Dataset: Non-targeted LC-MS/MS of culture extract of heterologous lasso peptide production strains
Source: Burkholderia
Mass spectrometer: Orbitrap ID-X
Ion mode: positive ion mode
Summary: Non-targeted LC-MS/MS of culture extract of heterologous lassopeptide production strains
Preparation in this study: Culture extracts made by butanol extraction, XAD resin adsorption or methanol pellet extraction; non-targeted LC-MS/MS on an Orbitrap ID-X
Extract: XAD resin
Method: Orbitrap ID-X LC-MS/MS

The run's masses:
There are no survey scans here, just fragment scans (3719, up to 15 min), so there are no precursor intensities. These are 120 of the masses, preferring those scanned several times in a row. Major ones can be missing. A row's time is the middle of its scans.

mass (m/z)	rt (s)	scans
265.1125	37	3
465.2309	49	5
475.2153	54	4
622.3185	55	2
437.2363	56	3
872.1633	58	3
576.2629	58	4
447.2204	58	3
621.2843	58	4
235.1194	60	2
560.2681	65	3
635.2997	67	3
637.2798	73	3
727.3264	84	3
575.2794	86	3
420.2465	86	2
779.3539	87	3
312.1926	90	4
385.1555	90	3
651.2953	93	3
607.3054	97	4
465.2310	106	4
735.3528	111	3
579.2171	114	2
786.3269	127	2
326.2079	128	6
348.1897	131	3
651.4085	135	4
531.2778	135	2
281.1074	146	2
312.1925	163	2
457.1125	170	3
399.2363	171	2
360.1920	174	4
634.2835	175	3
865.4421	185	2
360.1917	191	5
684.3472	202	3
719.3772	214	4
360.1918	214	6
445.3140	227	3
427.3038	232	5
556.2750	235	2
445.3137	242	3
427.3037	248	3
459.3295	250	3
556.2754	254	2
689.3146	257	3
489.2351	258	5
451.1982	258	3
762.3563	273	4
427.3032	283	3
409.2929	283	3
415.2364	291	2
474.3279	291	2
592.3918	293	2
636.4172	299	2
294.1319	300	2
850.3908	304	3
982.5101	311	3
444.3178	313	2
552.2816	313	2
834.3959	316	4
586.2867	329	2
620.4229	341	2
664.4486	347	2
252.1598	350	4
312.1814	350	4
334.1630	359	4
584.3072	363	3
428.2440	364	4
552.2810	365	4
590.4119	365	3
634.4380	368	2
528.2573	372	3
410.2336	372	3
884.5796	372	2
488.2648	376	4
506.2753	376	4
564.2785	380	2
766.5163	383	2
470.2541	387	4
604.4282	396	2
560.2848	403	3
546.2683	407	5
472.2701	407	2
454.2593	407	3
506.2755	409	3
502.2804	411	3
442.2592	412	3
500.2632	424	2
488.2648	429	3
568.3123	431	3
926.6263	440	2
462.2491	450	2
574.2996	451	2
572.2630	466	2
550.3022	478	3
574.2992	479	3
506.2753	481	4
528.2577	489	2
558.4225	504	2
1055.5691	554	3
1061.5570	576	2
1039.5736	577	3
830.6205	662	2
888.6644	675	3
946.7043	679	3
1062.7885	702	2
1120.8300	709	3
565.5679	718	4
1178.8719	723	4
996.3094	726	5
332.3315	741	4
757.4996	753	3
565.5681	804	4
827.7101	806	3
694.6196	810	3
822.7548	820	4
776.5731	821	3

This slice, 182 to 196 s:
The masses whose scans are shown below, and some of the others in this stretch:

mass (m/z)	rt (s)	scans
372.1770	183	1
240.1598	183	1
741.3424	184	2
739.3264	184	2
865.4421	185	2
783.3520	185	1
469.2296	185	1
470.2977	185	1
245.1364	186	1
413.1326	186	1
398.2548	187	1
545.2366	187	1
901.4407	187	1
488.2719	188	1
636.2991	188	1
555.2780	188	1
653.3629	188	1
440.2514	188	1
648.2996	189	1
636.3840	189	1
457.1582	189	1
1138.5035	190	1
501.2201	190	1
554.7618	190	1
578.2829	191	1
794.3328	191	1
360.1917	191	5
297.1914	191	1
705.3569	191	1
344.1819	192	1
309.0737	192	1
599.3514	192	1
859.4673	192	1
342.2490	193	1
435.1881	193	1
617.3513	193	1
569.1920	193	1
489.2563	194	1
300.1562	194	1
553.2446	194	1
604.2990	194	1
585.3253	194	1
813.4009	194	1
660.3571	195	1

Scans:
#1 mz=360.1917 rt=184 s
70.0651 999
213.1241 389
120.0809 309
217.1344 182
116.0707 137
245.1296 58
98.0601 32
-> [M+H]+ of C19H25N3O4; probably Phe-Pro-Pro, NC(Cc1ccccc1)C(=O)N1CCCC1C(=O)N1CCCC1C(=O)O or a near isomer. (p = 0.73). Likely class: Polypeptides.
Peaks: 70.0651 C4H8N+ | 116.0707 C5H10NO2+ | 120.0809 C8H10N+ | 213.1241 C10H17N2O3+ (loss of C9H9NO) | 217.1344 C13H17N2O+ (loss of C6H9NO3) | 245.1296 C14H17N2O2+ (loss of C5H9NO2)

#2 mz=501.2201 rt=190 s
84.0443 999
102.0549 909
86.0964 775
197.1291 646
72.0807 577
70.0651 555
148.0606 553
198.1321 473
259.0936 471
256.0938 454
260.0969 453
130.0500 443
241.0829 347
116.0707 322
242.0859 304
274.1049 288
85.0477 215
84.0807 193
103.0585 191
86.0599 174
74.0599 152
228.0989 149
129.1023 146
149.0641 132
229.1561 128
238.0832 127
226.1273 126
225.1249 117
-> C21H33N4O10+; most likely C21H32N4O10 as [M+H]+. No structure assigned. (p = 0.93). Likely class: Polypeptides.
Peaks: 70.0651 C4H8N+ | 72.0807 C4H10N+ | 74.0599 C3H8NO+ | 84.0443 C4H6NO+ | 84.0807 C5H10N+ | 86.0599 C4H8NO+ | 86.0964 C5H12N+ | 102.0549 C4H8NO2+ | 116.0707 C5H10NO2+ | 129.1023 C6H13N2O+ | 130.0500 C5H8NO3+ | 148.0606 C5H10NO4+ | 197.1291 C10H17N2O2+ | 228.0989 C9H14N3O4+ | 238.0832 C10H12N3O4+ | 241.0829 C10H13N2O5+ | 256.0938 C10H14N3O5+ | 259.0936 C10H15N2O6+ | 260.0969 C7H18NO9+ | 274.1049 C12H18O7+•

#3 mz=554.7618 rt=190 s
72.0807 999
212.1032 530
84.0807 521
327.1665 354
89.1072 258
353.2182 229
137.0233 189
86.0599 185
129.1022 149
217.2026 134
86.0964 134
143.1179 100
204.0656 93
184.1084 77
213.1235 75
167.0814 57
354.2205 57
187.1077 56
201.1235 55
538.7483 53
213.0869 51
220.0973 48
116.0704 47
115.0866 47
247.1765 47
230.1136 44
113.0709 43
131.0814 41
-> Fragments with one fitting formula: 143.1179 C7H15N2O+, 129.1022 C6H13N2O+, 89.1072 C4H13N2+, 86.0964 C5H12N+, 86.0599 C4H8NO+, 84.0807 C5H10N+, 72.0807 C4H10N+.

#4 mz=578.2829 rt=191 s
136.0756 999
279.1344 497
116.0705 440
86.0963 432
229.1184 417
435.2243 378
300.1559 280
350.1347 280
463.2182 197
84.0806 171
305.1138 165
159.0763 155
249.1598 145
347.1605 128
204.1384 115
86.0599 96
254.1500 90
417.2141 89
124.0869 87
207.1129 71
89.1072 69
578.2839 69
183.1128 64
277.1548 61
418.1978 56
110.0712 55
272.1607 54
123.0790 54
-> Tentatively CC(C)CC(NC(=O)C(CC(=O)O)NC(=O)C(N)Cc1ccc(O)cc1)C(=O)NC(C)C(=O)N1CCCC1C(=O)O or a related isomer (C27H39N5O9, [M+H]+). (p = 0.52). Likely class: Polypeptides.
Peaks: 84.0806 C5H10N+ | 86.0599 C4H8NO+ | 86.0963 C5H12N+ | 89.1072 C4H13N2+ | 110.0712 C5H8N3+ | 116.0705 C5H10NO2+ | 124.0869 C6H10N3+ | 136.0756 C8H10NO+ | 159.0763 C6H11N2O3+ | 183.1128 C9H15N2O2+ | 204.1384 C13H18NO+ | 207.1129 C11H15N2O2+ | 229.1184 C10H17N2O4+ | 249.1598 C14H21N2O2+ | 254.1500 C12H20N3O3+ | 272.1607 C12H22N3O4+ | 277.1548 C15H21N2O3+ | 279.1344 C14H19N2O4+ | 300.1559 C13H22N3O5+ | 305.1138 C15H17N2O5+ | 347.1605 C18H23N2O5+ | 350.1347 C16H20N3O6+ | 417.2141 C21H29N4O5+ (loss of C6H11NO4) | 418.1978 C21H28N3O6+ (loss of C6H12N2O3) | 435.2243 C21H31N4O6+ (loss of C6H9NO3) | 463.2182 C22H31N4O7+ (loss of C5H9NO2) | 578.2839 C27H40N5O9+ (precursor)

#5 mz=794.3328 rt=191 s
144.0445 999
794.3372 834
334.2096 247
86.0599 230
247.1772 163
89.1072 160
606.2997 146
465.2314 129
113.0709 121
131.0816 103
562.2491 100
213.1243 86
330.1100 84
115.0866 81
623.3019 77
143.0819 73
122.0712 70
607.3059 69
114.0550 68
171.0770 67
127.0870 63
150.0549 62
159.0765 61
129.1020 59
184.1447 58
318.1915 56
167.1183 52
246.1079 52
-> Fragments with one fitting formula: 171.0770 C7H11N2O3+, 167.1183 C9H15N2O+, 159.0765 C6H11N2O3+, 143.0819 C6H11N2O2+, 131.0816 C5H11N2O2+, 127.0870 C6H11N2O+, 122.0712 C6H8N3+, 115.0866 C5H11N2O+, 114.0550 C5H8NO2+, 113.0709 C5H9N2O+, 89.1072 C4H13N2+, 86.0599 C4H8NO+.

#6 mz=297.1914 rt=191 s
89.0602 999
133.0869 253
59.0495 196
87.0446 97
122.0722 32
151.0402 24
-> C13H29O7+; most likely C13H28O7 as [M+H]+. No structure assigned. (p = 0.98). Likely class: Organooxygen compounds.
Peaks: 59.0495 C3H7O+ | 87.0446 C4H7O2+ | 89.0602 C4H9O2+
Structure candidates for C13H28O7 [M+H]+, most likely first: 0.19 hexaethylene glycol monomethyl ether, COCCOCCOCCOCCOCCOCCO | 0.11 CC(CO)OCCOCCOCCOCCOCCO (in silico) | 0.10 OCCCOCCOCCOCCOCCOCCO | 0.09 CC(O)COCCOCCOCCOCCOCCO | 0.51 other

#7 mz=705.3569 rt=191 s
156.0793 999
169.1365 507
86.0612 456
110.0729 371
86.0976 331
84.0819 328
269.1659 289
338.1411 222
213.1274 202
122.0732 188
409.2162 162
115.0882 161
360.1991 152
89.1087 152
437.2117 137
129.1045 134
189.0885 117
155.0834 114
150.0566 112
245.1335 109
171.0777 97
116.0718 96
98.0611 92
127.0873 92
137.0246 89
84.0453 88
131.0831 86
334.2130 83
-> Best ion formula, uncertain: C30H50N8NaO10+. This ion alone may not settle the call. (p = 0.70).
Peaks: 84.0453 C4H6NO+ | 122.0732 C8H10O+• | 127.0873 C6H11N2O+ | 156.0793 C9H11NNa+ | 171.0777 C10H12NaO+ | 213.1274 C15H17O+ | 269.1659 C17H21N2O+

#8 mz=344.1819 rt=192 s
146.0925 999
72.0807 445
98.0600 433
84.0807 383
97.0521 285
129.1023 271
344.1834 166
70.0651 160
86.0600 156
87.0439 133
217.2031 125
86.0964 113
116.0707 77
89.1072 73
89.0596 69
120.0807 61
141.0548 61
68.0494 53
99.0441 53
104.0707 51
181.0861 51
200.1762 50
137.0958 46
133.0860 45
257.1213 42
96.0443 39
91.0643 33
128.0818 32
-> C15H26N3O6+; most likely C15H27N3O7 as [M+H-H2O]+. No structure assigned. A better scan would help confirm this. (p = 0.73).
Peaks: 68.0494 C4H6N+ | 70.0651 C4H8N+ | 72.0807 C4H10N+ | 84.0807 C5H10N+ | 86.0600 C4H8NO+ | 86.0964 C5H12N+ | 87.0439 C4H7O2+ | 89.0596 C4H9O2+ | 89.1072 C4H13N2+ | 98.0600 C5H8NO+ | 99.0441 C5H7O2+ | 104.0707 C4H10NO2+ | 116.0707 C5H10NO2+ | 120.0807 C8H10N+ | 129.1023 C6H13N2O+ | 137.0958 C9H13O+ | 141.0548 C7H9O3+ | 146.0925 C5H12N3O2+ (loss of C10H14O4) | 181.0861 C10H13O3+ (loss of C5H13N3O3) | 200.1762 C10H22N3O+ (loss of C5H4O5) | 344.1834 C15H26N3O6+ (precursor)

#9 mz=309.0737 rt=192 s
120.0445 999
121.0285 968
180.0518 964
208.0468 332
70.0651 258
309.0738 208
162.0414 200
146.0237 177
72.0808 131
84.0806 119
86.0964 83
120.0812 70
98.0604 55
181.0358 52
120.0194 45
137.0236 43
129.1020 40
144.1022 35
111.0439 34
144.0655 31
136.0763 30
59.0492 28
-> Fragments with one fitting formula: 120.0812 C8H10N+, 98.0604 C5H8NO+, 86.0964 C5H12N+, 84.0806 C5H10N+, 72.0808 C4H10N+, 70.0651 C4H8N+. Ranked ion formulas (unconfirmed): C14H17N2O2S2+ 0.10.

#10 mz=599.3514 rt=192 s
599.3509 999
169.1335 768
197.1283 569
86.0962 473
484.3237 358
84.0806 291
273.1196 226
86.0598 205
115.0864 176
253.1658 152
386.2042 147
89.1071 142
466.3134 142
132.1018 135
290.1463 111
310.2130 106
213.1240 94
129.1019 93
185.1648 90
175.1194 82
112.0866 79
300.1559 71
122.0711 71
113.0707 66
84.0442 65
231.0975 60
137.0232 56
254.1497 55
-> Best ion formula, uncertain: C26H47N8O8+. (p = 0.53).
Peaks: 84.0442 C4H6NO+ | 84.0806 C5H10N+ | 86.0598 C4H8NO+ | 86.0962 C5H12N+ | 89.1071 C4H13N2+ | 112.0866 C5H10N3+ | 113.0707 C5H9N2O+ | 115.0864 C5H11N2O+ | 122.0711 C6H8N3+ | 129.1019 C6H13N2O+ | 132.1018 C6H14NO2+ | 137.0232 C7H5O3+ | 169.1335 C9H17N2O+ | 175.1194 C6H15N4O2+ | 185.1648 C10H21N2O+ | 197.1283 C10H17N2O2+ | 213.1240 C10H17N2O3+ | 231.0975 C9H15N2O5+ | 254.1497 C12H20N3O3+ | 273.1196 C10H17N4O5+ | 290.1463 C10H20N5O5+ | 310.2130 C16H28N3O3+ | 386.2042 C16H28N5O6+ | 484.3237 C22H42N7O5+ (loss of C4H5NO3) | 599.3509 C26H47N8O8+ (precursor)

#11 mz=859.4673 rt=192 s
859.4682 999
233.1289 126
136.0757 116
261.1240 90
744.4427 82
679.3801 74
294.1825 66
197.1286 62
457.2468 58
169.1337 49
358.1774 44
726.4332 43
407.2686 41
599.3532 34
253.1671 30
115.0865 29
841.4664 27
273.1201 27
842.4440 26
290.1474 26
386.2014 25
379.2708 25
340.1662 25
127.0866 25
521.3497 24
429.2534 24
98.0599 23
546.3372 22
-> Fragments with one fitting formula: 169.1337 C9H17N2O+, 136.0757 C8H10NO+, 127.0866 C6H11N2O+, 115.0865 C5H11N2O+, 98.0599 C5H8NO+.

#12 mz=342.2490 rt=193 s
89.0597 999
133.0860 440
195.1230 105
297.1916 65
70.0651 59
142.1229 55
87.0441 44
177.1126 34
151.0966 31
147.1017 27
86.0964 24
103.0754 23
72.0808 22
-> C15H36NO7+; most likely C15H32O7 as [M+NH4]+. No structure assigned. (p = 0.77).
Peaks: 87.0441 C4H7O2+ | 89.0597 C4H9O2+ | 195.1230 C8H19O5+ (loss of C7H17NO2) | 297.1916 C13H29O7+ (loss of C2H7N)

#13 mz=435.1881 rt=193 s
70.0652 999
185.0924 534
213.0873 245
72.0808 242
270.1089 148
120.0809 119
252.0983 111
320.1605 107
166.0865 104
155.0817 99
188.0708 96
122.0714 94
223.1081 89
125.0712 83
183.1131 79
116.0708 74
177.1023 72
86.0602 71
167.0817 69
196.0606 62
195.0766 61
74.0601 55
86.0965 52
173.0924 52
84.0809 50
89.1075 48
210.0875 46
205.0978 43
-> C20H27N4O7+; most likely C20H26N4O7 as [M+H]+. No structure assigned. (p = 1.00).
Peaks: 70.0652 C4H8N+ | 72.0808 C4H10N+ | 74.0601 C3H8NO+ | 84.0809 C5H10N+ | 86.0602 C4H8NO+ | 86.0965 C5H12N+ | 89.1075 C4H13N2+ | 116.0708 C5H10NO2+ | 120.0809 C8H10N+ | 122.0714 C6H8N3+ | 125.0712 C6H9N2O+ | 155.0817 C7H11N2O2+ | 166.0865 C9H12NO2+ | 167.0817 C8H11N2O2+ | 173.0924 C7H13N2O3+ | 177.1023 C10H13N2O+ | 183.1131 C9H15N2O2+ | 185.0924 C8H13N2O3+ | 188.0708 C11H10NO2+ | 195.0766 C9H11N2O3+ | 196.0606 C9H10NO4+ | 205.0978 C11H13N2O2+ | 210.0875 C9H12N3O3+ | 213.0873 C9H13N2O4+ | 223.1081 C11H15N2O3+ | 252.0983 C11H14N3O4+ (loss of C9H13NO3) | 270.1089 C11H16N3O5+ (loss of C9H11NO2) | 320.1605 C16H22N3O4+ (loss of C4H5NO3)
Structure candidates for C20H26N4O7 [M+H]+, most likely first: 0.24 NC(CC(=O)O)C(=O)N1CCCC1C(=O)NCC(=O)NC(Cc1ccccc1)C(=O)O (in silico) | 0.76 other

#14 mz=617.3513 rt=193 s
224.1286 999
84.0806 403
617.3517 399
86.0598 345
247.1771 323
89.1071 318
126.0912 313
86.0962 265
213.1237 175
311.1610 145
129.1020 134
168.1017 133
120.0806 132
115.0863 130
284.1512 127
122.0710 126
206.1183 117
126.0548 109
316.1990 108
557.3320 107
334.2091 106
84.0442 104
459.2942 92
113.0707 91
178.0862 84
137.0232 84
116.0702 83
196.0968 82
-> Fragments with one fitting formula: 126.0912 C7H12NO+, 126.0548 C6H8NO2+, 122.0710 C6H8N3+, 120.0806 C8H10N+, 116.0702 C5H10NO2+, 115.0863 C5H11N2O+, 113.0707 C5H9N2O+, 89.1071 C4H13N2+, 86.0962 C5H12N+, 86.0598 C4H8NO+, 84.0806 C5H10N+, 84.0442 C4H6NO+. Ranked ion formulas (unconfirmed): C27H49N6O10+ 0.23.

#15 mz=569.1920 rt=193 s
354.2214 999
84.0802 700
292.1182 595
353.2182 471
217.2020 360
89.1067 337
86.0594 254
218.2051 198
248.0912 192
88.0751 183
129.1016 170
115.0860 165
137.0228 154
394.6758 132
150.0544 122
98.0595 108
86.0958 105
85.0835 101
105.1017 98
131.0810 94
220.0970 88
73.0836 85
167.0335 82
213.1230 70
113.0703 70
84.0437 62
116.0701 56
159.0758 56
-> Fragments with one fitting formula: 131.0810 C5H11N2O2+, 116.0701 C5H10NO2+, 115.0860 C5H11N2O+, 105.1017 C4H13N2O+, 89.1067 C4H13N2+, 88.0751 C4H10NO+, 86.0958 C5H12N+, 86.0594 C4H8NO+, 84.0802 C5H10N+.

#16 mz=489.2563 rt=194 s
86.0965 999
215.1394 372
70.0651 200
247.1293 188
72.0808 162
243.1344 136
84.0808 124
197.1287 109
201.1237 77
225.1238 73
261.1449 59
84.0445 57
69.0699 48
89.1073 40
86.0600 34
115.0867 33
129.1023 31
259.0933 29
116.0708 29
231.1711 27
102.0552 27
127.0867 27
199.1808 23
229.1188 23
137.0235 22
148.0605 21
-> Composition C21H37N4O9+; not identified further. (p = 1.00). Likely class: Polypeptides.
Peaks: 69.0699 C5H9+ | 70.0651 C4H8N+ | 72.0808 C4H10N+ | 84.0445 C4H6NO+ | 84.0808 C5H10N+ | 86.0965 C5H12N+ | 89.1073 C4H13N2+ | 197.1287 C10H17N2O2+ | 201.1237 C9H17N2O3+ | 215.1394 C10H19N2O3+ | 225.1238 C11H17N2O3+ | 243.1344 C11H19N2O4+ | 247.1293 C10H19N2O5+ | 261.1449 C11H21N2O5+

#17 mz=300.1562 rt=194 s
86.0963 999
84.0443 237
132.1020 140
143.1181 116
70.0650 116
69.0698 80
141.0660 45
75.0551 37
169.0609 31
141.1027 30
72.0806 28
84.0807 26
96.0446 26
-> Composition C13H22N3O5+; not identified further. (p = 1.00).
Peaks: 69.0698 C5H9+ | 70.0650 C4H8N+ | 84.0443 C4H6NO+ | 86.0963 C5H12N+ | 132.1020 C6H14NO2+ (loss of C7H8N2O3) | 141.0660 C6H9N2O2+ (loss of C7H13NO3) | 143.1181 C7H15N2O+ (loss of C6H7NO4)

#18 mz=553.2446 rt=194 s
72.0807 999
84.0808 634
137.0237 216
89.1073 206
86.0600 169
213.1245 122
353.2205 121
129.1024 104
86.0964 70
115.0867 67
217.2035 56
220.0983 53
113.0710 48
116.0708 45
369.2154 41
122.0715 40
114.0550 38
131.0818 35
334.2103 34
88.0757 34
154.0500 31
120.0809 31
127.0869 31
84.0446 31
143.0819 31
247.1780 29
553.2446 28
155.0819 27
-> Fragments with one fitting formula: 129.1024 C6H13N2O+, 115.0867 C5H11N2O+, 89.1073 C4H13N2+, 86.0964 C5H12N+, 86.0600 C4H8NO+, 84.0808 C5H10N+, 72.0807 C4H10N+.

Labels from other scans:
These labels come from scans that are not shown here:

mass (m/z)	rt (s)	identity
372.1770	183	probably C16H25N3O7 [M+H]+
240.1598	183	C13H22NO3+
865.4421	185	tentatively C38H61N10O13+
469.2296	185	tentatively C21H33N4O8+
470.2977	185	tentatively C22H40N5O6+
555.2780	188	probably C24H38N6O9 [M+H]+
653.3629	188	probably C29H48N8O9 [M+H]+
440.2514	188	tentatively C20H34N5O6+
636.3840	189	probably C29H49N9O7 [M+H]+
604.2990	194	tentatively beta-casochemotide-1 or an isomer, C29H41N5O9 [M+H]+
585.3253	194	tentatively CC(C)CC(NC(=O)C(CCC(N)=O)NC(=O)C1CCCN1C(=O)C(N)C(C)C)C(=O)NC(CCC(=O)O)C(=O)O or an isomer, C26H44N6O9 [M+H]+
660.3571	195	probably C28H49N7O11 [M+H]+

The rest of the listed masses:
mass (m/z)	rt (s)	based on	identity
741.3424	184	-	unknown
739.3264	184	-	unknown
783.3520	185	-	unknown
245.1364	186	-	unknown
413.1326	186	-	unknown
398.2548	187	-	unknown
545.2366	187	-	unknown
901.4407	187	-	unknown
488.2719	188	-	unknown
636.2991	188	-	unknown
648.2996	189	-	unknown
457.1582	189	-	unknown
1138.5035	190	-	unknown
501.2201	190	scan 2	probably C21H32N4O10 [M+H]+
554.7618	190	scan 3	unknown
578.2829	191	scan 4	tentatively CC(C)CC(NC(=O)C(CC(=O)O)NC(=O)C(N)Cc1ccc(O)cc1)C(=O)NC(C)C(=O)N1CCCC1C(=O)O or an isomer, C27H39N5O9 [M+H]+
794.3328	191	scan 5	unknown
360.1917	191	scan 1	likely Phe-Pro-Pro or an isomer, C19H25N3O4 [M+H]+
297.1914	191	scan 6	probably C13H28O7 [M+H]+
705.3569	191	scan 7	tentatively C30H50N8NaO10+
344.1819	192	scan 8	probably C15H27N3O7 [M+H-H2O]+
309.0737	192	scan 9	unknown
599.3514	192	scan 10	tentatively C26H47N8O8+
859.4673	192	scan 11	unknown
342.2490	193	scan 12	probably C15H32O7 [M+NH4]+
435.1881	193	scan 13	probably C20H26N4O7 [M+H]+
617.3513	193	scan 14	unknown
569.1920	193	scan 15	unknown
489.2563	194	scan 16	C21H37N4O9+
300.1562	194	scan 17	C13H22N3O5+
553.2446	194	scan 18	unknown
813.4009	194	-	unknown